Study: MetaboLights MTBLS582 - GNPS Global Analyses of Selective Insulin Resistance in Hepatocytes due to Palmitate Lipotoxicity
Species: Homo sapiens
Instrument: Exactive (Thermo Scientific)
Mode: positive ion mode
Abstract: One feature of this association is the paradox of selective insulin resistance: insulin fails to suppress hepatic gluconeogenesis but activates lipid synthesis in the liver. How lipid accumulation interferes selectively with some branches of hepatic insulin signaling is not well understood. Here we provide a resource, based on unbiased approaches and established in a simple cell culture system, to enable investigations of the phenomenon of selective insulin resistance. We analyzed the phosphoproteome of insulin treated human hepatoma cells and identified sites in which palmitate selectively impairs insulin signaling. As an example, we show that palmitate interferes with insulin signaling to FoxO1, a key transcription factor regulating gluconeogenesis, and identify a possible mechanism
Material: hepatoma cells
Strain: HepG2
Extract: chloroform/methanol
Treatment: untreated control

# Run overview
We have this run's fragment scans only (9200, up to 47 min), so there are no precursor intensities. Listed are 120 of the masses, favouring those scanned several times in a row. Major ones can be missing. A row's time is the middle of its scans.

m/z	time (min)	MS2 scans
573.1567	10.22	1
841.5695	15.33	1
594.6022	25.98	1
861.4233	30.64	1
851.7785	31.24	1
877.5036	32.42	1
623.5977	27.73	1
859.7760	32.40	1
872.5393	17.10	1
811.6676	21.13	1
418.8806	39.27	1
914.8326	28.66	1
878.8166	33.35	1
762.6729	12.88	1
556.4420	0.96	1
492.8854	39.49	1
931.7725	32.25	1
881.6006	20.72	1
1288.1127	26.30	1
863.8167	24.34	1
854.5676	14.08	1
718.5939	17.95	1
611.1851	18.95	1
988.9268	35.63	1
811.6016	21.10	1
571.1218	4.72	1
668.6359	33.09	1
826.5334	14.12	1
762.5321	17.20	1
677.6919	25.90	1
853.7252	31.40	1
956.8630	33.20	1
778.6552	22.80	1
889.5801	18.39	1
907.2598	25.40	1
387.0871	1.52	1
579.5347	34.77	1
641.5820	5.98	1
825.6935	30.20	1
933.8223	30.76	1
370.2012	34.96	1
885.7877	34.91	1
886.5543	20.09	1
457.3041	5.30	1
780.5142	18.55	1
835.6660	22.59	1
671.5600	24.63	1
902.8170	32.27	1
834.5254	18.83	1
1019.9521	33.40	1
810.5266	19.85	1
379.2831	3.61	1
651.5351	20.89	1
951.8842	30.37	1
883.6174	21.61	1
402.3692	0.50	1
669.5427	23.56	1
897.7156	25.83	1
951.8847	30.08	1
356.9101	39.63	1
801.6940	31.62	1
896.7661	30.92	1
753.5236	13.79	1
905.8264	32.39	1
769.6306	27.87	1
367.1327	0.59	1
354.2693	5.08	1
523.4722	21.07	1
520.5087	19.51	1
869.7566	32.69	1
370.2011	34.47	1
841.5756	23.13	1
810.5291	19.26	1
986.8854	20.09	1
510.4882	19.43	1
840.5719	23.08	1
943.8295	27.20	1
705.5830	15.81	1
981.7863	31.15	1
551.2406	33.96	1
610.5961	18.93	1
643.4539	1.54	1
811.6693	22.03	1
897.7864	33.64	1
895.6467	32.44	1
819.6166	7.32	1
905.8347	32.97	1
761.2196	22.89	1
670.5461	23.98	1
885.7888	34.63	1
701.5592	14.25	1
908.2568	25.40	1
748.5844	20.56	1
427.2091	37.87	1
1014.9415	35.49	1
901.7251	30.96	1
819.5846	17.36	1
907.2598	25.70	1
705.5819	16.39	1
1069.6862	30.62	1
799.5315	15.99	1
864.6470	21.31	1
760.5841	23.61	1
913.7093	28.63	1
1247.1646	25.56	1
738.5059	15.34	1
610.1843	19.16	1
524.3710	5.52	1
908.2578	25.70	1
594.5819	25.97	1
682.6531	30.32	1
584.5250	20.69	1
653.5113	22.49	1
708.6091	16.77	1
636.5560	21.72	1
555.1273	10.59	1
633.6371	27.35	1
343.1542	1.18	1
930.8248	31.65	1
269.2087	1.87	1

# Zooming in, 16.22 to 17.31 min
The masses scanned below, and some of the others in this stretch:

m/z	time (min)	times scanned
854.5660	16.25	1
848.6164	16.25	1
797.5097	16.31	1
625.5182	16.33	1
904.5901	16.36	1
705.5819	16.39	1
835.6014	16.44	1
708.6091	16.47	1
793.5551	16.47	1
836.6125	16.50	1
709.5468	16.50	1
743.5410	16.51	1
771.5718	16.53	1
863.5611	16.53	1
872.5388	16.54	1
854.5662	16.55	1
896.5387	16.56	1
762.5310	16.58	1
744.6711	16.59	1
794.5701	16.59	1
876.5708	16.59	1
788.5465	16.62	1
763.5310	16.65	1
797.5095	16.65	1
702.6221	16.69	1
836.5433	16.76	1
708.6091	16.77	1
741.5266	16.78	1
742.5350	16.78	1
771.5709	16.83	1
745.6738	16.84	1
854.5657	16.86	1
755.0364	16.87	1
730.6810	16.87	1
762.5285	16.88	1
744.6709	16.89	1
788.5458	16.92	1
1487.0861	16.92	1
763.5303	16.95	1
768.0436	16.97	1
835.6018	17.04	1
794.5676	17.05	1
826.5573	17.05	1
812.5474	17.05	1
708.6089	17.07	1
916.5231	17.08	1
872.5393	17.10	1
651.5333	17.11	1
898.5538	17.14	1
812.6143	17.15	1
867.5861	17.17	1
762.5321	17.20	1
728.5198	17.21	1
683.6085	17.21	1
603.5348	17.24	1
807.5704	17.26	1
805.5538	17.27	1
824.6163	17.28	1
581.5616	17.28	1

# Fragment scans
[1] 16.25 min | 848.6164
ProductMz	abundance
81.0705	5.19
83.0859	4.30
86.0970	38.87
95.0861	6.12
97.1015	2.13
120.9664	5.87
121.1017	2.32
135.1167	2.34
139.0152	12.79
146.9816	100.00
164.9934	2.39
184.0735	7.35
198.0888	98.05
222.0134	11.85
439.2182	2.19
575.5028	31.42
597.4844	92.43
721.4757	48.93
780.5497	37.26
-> Assigned product ions: 198.0888 C6H17NO4P+, 86.0970 C5H12N+. Ion formula probably C49H87NO8P+.

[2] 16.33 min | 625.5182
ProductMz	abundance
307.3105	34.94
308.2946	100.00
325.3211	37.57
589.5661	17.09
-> Ion formula C39H70NaO4+; adduct and structure open. This ion alone may not settle the call. Much of the strong signal is not assigned to this ion.

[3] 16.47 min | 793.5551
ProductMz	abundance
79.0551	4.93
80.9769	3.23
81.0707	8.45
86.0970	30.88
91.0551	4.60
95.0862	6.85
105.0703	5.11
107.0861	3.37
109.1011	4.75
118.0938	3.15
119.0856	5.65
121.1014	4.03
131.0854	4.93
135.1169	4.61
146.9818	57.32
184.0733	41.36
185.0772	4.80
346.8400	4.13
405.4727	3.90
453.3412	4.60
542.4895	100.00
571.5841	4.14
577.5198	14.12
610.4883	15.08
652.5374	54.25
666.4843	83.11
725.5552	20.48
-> Neutral losses: C2H8NO4P to 652.5374. Low-mass fragments fit 119.0856 C9H11+, 105.0703 C8H9+, 95.0862 C7H11+, 86.0970 C5H12N+. No confident formula. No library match.

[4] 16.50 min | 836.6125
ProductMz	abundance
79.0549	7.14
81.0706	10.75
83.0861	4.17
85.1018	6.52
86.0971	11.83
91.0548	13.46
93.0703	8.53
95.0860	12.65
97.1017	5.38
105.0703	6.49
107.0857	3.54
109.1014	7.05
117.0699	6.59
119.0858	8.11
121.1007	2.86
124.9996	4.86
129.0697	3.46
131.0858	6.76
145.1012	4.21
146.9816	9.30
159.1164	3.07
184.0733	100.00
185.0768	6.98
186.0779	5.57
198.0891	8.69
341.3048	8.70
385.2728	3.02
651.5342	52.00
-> Low-mass fragments fit 95.0860 C7H11+, 93.0703 C7H9+, 91.0548 C7H7+, 86.0971 C5H12N+, 81.0706 C6H9+. No confident formula. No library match.

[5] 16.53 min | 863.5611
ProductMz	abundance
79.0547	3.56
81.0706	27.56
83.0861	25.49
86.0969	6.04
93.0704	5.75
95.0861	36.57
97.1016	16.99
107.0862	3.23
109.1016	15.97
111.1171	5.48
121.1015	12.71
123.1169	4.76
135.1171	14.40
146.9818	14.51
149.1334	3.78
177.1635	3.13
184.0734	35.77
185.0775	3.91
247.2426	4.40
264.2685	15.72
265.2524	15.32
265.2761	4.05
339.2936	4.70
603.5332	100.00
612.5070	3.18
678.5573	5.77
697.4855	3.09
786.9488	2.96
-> Low-mass fragments fit 109.1016 C8H13+, 97.1016 C7H13+, 95.0861 C7H11+, 83.0861 C6H11+, 81.0706 C6H9+. No confident formula. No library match.

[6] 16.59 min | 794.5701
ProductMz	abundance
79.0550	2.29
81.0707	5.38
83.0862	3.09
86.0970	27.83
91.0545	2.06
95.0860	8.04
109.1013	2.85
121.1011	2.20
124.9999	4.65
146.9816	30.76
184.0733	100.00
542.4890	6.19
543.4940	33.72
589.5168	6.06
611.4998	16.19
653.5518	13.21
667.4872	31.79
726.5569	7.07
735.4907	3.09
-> Peaks explained: 667.4872 C42H68O4P+, 543.4940 C33H68O3P+, 184.0733 C5H15NO4P+. Ion formula C45H81NO8P+; adduct and structure open. Class: Glycerophospholipids.

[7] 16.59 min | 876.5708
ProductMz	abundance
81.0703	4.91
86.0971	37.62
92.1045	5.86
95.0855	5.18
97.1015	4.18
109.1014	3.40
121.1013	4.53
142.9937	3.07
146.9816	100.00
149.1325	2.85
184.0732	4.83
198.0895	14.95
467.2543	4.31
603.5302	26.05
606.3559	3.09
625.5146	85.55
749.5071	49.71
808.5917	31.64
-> Low-mass fragments fit 95.0855 C7H11+, 86.0971 C5H12N+. No confident formula. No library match.

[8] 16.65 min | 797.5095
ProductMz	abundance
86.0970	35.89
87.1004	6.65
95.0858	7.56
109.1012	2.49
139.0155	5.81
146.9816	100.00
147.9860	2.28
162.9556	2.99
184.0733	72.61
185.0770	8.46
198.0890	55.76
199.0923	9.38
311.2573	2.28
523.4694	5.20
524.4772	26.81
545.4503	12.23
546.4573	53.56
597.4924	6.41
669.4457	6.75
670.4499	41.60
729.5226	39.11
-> Low-mass fragments fit 95.0858 C7H11+, 86.0970 C5H12N+. No confident formula. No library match.

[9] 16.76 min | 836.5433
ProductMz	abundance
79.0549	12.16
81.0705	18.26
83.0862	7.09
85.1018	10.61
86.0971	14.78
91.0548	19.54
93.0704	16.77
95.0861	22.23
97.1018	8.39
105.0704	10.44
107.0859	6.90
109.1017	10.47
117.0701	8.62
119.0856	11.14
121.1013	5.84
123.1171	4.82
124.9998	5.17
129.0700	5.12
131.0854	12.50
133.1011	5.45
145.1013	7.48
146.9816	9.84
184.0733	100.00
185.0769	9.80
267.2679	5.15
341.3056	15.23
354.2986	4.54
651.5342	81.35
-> Fragment formulas: 341.3056 C21H41O3+, 184.0733 C5H15NO4P+, 95.0861 C7H11+, 93.0704 C7H9+, 91.0548 C7H7+, 81.0705 C6H9+. Likely formula C46H78NO10P ([M+H]+, ion C46H79NO10P+). Class: Glycerophospholipids.

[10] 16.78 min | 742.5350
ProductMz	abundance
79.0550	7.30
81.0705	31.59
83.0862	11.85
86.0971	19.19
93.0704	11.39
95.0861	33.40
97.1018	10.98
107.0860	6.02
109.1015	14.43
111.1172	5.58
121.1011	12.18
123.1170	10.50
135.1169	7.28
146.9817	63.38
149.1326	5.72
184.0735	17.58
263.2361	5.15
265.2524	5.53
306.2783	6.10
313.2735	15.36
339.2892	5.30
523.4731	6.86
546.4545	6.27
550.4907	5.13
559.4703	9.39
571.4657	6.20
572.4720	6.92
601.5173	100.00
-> Ion formula C39H78NNaO8P+; adduct and structure open. Class: Glycerophospholipids. This ion alone may not settle the call.

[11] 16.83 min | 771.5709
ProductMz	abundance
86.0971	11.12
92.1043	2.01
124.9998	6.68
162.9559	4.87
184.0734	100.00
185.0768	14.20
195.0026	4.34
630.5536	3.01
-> Ion formula probably C43H81NO8P+.

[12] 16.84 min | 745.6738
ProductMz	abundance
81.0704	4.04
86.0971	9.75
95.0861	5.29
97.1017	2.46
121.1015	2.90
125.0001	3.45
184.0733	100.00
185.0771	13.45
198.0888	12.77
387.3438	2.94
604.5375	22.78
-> Low-mass fragments fit 95.0861 C7H11+, 86.0971 C5H12N+. No confident formula. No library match.

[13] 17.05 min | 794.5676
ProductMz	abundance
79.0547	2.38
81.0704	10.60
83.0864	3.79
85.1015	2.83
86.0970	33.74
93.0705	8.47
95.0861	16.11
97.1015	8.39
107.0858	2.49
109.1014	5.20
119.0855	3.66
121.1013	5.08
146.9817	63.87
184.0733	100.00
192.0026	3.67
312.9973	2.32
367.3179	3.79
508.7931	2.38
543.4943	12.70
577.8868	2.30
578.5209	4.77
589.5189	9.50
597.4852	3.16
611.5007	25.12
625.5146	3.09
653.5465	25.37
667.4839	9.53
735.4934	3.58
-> Ion formula C43H82NNaO8P+; adduct and structure open. This ion alone may not settle the call.

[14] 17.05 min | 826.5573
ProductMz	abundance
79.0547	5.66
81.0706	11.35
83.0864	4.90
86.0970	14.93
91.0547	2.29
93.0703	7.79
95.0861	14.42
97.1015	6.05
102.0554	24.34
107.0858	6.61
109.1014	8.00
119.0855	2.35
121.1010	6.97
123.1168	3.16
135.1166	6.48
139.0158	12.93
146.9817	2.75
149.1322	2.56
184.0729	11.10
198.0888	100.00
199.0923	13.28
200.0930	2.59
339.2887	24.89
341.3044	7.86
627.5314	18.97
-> Peaks explained: 198.0888 C6H17NO4P+, 139.0158 C3H8O4P+, 102.0554 C4H8NO2+, 95.0861 C7H11+, 86.0970 C5H12N+, 81.0706 C6H9+. Ion formula probably C45H81NO10P+.

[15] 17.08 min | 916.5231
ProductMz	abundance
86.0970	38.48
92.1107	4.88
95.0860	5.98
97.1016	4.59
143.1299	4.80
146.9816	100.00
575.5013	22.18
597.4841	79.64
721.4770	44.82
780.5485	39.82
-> Low-mass fragments fit 95.0860 C7H11+, 86.0970 C5H12N+. Commonly read as 86.0970 (leucine or isoleucine immonium), though other structures fit. No confident formula. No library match.

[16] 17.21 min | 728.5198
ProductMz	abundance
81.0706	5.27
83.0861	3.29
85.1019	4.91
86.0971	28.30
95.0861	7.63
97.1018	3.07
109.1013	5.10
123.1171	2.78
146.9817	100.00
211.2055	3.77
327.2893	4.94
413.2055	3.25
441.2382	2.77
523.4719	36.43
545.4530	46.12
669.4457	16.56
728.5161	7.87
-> Likely formula C38H76NO8P ([M+Na]+, ion C38H76NNaO8P+). Class: Glycerophospholipids.

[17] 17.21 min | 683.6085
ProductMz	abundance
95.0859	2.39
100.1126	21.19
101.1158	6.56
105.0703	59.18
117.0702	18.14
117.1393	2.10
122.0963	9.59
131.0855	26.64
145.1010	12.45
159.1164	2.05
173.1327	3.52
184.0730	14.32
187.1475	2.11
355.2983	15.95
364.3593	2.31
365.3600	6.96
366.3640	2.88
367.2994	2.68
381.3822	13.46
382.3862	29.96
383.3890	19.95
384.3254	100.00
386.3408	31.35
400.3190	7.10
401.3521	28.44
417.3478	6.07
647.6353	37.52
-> Neutral losses: HCl to 647.6353. Low-mass fragments fit 117.0702 C9H9+, 105.0703 C8H9+, 100.1126 C6H14N+. No confident formula. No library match.

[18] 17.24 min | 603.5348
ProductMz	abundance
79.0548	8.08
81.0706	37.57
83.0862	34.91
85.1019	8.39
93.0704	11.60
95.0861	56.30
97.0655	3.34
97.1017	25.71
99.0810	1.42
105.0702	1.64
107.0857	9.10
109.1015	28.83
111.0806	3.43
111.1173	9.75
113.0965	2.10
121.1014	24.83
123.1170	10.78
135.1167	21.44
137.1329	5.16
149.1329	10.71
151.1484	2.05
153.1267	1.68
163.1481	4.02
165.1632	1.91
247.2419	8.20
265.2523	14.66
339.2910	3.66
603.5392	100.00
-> Fragments: 95.0861 C7H11+, 81.0706 C6H9+. Likely formula C39H72O5 ([M+H-H2O]+, ion C39H71O4+). Class: Glycerolipids.

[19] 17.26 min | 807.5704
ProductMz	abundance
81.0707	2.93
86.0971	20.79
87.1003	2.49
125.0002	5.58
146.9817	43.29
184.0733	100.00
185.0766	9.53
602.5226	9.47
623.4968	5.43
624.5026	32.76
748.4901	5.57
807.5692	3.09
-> Ion formula probably C44H82NNaO8P+. Class: Glycerophospholipids. The selected precursor is its M+1 isotope peak.

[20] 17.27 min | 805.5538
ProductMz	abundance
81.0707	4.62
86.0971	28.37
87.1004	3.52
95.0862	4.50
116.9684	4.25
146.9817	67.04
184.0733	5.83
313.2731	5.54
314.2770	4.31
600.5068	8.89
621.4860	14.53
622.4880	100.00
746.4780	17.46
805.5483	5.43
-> Probably PC 36:4, C44H80NO8P, as [M+Na]+. The selected precursor is its M+1 isotope peak.

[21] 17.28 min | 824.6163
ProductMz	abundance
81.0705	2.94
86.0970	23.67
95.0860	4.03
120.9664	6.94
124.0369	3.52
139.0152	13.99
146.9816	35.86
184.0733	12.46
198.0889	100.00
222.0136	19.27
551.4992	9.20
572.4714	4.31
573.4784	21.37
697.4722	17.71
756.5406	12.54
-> Fragment formulas: 198.0889 C6H17NO4P+, 86.0970 C5H12N+. Ion formula probably C47H87NO8P+.

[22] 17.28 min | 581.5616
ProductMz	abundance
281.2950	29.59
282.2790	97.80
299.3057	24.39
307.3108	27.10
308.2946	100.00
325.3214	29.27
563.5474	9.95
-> Likely formula C36H72N2O3 ([M+H]+, ion C36H73N2O3+).

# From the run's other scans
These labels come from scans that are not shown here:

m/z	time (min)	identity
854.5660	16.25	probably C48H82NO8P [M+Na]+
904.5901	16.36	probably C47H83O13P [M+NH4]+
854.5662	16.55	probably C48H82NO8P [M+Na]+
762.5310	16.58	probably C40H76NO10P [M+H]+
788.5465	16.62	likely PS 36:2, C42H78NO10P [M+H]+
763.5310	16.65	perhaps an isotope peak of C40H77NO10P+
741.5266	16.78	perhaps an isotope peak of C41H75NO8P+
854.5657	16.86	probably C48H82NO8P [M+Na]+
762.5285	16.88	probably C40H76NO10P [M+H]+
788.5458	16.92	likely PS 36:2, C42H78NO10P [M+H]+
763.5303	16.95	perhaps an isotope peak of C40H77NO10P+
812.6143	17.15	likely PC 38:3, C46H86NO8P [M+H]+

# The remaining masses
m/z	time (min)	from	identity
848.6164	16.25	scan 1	tentatively C49H87NO8P+
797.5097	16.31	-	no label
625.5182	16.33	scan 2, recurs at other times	probably C39H70NaO4+ (the spectrum may be mixed) (perhaps background, or a peak's tail)
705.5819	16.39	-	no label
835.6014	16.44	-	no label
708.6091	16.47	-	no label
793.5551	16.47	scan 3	no label
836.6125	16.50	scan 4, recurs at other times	no label (perhaps background, or a peak's tail)
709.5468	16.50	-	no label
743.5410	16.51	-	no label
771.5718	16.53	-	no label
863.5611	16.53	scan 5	no label
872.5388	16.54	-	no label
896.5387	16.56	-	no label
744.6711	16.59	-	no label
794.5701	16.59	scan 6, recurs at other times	C45H81NO8P+ (perhaps background, or a peak's tail)
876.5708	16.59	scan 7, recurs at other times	no label (perhaps background, or a peak's tail)
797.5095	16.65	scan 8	no label
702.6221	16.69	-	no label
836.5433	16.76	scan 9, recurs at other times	probably C46H78NO10P [M+H]+ (perhaps background, or a peak's tail)
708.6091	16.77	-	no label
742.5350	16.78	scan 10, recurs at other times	probably C39H78NNaO8P+ (perhaps background, or a peak's tail)
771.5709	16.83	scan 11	perhaps an isotope peak of C43H81NO8P+
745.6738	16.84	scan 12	no label
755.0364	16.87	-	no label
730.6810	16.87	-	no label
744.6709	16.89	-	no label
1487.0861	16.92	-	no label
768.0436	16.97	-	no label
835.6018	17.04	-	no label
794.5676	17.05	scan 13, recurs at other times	probably C43H82NNaO8P+ (perhaps background, or a peak's tail)
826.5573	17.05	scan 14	tentatively C45H81NO10P+
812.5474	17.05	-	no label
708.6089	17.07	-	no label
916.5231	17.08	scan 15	no label
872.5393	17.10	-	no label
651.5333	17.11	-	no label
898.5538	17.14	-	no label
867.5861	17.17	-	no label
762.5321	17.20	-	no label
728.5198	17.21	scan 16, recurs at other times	probably C38H76NO8P [M+Na]+ (perhaps background, or a peak's tail)
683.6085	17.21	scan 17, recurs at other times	no label (perhaps background, or a peak's tail)
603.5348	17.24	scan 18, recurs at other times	probably C39H72O5 [M+H-H2O]+ (perhaps background, or a peak's tail)
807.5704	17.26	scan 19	perhaps an isotope peak of C44H82NNaO8P+
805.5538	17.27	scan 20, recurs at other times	perhaps an isotope peak of C44H80NNaO8P+ (perhaps background, or a peak's tail)
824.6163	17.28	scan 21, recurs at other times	tentatively C47H87NO8P+ (perhaps background, or a peak's tail)
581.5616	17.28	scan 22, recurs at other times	probably C36H72N2O3 [M+H]+ (perhaps background, or a peak's tail)